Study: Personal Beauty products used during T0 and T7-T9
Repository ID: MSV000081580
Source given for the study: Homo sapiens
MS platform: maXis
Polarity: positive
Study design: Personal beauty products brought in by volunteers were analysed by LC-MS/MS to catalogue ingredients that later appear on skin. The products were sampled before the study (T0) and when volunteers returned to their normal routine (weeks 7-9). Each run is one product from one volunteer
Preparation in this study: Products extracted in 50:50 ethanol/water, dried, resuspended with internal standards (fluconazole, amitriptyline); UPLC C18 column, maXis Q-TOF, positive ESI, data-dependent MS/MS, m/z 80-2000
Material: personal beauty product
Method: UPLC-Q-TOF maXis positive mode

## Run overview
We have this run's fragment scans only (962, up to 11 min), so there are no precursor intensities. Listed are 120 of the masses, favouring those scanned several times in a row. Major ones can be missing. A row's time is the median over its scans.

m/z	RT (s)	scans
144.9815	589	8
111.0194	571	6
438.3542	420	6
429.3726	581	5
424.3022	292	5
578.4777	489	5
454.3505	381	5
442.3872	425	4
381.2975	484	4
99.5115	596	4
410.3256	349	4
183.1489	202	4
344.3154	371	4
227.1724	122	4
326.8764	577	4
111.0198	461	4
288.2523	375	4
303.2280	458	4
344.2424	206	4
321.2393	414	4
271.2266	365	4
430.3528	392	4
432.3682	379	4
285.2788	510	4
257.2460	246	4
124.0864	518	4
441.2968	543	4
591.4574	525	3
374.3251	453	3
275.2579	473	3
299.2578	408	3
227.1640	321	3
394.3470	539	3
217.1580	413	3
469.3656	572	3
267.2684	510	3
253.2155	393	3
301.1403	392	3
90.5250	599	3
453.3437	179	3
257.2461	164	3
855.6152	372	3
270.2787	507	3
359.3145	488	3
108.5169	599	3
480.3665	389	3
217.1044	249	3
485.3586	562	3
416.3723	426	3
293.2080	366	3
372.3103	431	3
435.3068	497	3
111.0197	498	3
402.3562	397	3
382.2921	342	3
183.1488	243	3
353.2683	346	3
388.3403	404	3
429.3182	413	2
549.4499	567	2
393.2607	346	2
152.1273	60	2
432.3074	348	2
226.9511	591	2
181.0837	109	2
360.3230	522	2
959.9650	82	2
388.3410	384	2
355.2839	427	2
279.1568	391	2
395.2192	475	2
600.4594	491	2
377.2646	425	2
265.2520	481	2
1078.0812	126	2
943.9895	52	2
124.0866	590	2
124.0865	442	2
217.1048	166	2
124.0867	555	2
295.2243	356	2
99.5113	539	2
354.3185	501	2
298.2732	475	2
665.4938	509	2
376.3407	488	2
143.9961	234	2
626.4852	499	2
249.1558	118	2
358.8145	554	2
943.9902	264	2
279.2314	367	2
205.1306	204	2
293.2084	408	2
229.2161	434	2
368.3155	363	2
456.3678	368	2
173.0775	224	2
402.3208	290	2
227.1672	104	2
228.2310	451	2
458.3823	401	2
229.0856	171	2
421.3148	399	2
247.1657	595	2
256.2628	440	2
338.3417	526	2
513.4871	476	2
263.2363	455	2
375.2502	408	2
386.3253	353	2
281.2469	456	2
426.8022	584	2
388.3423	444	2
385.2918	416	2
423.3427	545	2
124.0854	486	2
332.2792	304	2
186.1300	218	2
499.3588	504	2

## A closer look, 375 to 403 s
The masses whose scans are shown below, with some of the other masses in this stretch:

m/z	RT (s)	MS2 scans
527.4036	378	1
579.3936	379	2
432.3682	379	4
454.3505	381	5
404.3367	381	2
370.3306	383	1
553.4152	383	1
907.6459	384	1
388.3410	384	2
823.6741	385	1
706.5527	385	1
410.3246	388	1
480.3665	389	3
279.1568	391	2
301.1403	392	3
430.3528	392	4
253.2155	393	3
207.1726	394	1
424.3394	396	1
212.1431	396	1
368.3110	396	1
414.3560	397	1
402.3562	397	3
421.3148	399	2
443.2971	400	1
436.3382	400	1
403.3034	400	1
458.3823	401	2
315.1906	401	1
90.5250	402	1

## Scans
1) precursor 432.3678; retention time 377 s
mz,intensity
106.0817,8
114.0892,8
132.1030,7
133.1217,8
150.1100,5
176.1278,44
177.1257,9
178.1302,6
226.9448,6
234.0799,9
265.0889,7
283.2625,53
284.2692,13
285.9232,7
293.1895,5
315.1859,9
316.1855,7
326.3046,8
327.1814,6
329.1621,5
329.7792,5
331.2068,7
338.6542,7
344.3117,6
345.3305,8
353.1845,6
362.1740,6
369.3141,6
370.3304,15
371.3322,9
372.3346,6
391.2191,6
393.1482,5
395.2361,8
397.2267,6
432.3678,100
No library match. Candidate ion formulas, none certain: C24H50NO5+, score 0.57. Under C24H50NO5+: fragments: 370.3304 C22H44NO3+, 326.3046 C20H40NO2+, 283.2625 C18H35O2+, 177.1257 C12H17O+, 176.1278 C8H18NO3+, 133.1217 C7H17O2+.

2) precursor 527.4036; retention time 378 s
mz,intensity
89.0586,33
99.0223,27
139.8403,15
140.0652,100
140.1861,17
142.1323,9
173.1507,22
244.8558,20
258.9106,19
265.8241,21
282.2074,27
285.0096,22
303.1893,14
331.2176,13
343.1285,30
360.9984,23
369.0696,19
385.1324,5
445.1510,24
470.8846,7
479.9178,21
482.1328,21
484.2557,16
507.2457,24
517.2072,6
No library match. No formula scored well. By mass alone: 142.1323 C7H16N3+, 89.0586 C4H9O2+.

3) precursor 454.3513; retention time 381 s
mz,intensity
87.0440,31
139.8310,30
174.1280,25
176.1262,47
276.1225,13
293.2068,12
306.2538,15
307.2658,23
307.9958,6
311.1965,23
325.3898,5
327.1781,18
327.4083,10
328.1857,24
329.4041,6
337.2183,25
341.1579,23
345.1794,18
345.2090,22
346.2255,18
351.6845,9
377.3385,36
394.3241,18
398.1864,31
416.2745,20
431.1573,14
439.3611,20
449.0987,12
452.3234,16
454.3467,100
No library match. No formula scored well. By mass alone: 174.1280 C12H16N+, 87.0440 C4H7O2+.

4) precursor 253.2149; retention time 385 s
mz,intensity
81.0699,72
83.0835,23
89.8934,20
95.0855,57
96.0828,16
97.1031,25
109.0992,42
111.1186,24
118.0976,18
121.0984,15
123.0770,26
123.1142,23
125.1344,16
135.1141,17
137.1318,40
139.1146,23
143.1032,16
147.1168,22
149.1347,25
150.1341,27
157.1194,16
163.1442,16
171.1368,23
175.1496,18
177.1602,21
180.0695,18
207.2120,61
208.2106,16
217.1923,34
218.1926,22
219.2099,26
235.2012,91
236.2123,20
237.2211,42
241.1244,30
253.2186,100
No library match. No formula scored well. Mass differences fit 2 H2O to 217.1923. By mass alone: 95.0855 C7H11+, 81.0699 C6H9+.

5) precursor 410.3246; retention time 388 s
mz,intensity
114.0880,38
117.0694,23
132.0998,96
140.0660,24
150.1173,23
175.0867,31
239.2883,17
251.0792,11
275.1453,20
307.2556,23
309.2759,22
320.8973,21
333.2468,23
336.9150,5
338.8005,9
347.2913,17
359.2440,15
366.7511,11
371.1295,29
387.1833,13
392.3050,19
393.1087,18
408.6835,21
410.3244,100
Tentative composition C22H45NNaO4+. This ion alone may not settle the call. Much of the strong signal is not assigned to this ion.

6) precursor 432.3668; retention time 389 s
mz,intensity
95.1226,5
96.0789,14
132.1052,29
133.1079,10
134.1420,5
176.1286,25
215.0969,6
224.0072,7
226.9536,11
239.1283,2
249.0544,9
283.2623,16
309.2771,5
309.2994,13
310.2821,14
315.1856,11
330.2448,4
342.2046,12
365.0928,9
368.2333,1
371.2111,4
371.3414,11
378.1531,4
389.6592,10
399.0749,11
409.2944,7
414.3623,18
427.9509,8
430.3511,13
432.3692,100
Tentative composition C24H50NO5+. This ion alone may not settle the call.

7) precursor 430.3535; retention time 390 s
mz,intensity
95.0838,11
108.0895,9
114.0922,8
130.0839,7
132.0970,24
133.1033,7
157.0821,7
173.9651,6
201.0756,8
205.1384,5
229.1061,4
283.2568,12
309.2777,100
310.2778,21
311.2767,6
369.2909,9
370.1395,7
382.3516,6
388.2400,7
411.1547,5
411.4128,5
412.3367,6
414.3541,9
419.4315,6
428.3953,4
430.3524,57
Tentative composition C24H48NO5+. (p = 0.60).
Annotated peaks: 430.3524 precursor | 309.2777 C20H37O2+ (loss of C4H11NO3) | 229.1061 C11H17O5+ | 201.0756 C9H13O5+ | 114.0922 C6H12NO+

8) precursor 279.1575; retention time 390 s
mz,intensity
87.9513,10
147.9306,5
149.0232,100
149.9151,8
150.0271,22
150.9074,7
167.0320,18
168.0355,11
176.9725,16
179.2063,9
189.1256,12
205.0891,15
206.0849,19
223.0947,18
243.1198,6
Ion C16H23O4+, likely [M+H]+ of C16H22O4; structure open. (p = 0.77). Likely class: Benzene and substituted derivatives. This scan alone may not settle the call.
Annotated peaks: 223.0947 C12H15O4+ (loss of C4H8) | 189.1256 C13H17O+ (loss of C3H6O3) | 149.0232 C8H5O3+ (loss of C8H18O)

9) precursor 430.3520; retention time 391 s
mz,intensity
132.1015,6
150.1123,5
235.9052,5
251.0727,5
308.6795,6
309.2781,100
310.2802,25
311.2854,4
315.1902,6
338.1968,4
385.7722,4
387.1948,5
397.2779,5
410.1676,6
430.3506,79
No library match. Candidate ion formulas, none certain: C24H48NO5+, score 0.12.

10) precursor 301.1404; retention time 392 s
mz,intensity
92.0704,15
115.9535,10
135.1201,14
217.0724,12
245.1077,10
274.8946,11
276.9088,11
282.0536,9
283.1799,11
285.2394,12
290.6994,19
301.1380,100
Elutes with scan 8, and the two masses fit one molecule, C16H22O4, as [M+H]+ there and [M+Na]+ here. The ion is then C16H22NaO4+.

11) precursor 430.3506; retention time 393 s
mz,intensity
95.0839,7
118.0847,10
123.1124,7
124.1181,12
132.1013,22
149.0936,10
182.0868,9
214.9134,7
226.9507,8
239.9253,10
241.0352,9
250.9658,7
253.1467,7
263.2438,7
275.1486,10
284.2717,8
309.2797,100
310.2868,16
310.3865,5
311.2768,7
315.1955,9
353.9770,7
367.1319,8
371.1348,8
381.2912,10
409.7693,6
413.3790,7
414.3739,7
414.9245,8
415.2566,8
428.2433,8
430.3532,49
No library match. Candidate ion formulas, none certain: C24H48NO5+, score 0.14. By mass alone: 118.0847 C5H12NO2+.

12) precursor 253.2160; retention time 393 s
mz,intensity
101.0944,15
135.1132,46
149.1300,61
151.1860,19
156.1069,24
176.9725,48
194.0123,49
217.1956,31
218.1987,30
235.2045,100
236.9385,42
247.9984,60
Tentative composition C16H29O2+. Much of the strong signal is not assigned to this ion.

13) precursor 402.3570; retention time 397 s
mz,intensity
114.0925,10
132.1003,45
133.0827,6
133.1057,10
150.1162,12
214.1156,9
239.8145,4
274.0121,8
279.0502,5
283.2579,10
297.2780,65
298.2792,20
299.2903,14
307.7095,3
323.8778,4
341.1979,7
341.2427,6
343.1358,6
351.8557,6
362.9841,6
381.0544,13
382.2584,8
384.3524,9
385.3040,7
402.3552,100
Tentative composition C23H48NO4+.

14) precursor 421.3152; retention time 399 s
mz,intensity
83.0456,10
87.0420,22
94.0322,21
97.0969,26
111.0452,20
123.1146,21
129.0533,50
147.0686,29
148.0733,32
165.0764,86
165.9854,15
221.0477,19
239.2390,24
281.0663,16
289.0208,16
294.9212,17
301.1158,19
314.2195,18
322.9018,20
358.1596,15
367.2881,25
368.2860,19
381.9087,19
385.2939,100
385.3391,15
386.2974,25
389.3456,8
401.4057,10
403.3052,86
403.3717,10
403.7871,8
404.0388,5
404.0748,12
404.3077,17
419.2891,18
Tentative composition C22H45O7+.

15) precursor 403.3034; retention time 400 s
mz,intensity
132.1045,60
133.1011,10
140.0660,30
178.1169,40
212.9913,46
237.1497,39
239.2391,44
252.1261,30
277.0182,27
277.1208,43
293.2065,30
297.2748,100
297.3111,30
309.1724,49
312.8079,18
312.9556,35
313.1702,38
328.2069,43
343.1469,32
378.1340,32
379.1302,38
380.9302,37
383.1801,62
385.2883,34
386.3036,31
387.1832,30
Tentative composition C22H43O6+. This scan alone may not settle the call. Much of the strong signal is not assigned to this ion.

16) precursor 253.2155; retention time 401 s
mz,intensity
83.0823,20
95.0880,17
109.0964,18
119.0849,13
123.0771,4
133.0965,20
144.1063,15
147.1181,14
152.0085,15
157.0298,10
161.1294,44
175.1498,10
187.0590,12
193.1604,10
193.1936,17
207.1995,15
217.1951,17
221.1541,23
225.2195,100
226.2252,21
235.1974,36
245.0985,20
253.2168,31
Tentative composition C16H29O2+. Much of the strong signal is not assigned to this ion.

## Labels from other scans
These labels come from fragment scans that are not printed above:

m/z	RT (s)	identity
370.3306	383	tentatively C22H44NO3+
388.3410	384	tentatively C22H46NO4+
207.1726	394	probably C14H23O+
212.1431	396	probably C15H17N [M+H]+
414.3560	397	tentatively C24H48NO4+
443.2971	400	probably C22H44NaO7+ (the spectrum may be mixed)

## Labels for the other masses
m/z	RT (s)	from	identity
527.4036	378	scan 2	unknown
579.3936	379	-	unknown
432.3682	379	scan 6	tentatively C24H50NO5+
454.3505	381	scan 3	unknown
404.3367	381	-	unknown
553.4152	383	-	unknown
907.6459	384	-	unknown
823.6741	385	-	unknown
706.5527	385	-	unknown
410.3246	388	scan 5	tentatively C22H45NNaO4+ (the spectrum may be mixed)
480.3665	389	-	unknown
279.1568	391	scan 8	probably C16H22O4 [M+H]+
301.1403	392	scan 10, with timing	probably [M+Na]+ of the molecule that gives 279.1568 (C16H22O4)
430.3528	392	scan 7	tentatively C24H48NO5+
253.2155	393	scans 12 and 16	tentatively C16H29O2+ (the spectrum may be mixed)
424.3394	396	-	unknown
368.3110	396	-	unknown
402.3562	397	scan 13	tentatively C23H48NO4+
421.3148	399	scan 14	tentatively C22H45O7+
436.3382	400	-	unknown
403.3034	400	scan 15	tentatively C22H43O6+ (the spectrum may be mixed)
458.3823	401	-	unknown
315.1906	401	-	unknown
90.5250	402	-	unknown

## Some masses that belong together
- At 391 s, 2 masses probably come from one molecule, C16H22O4: 279.1568 [M+H]+ and 301.1403 [M+Na]+.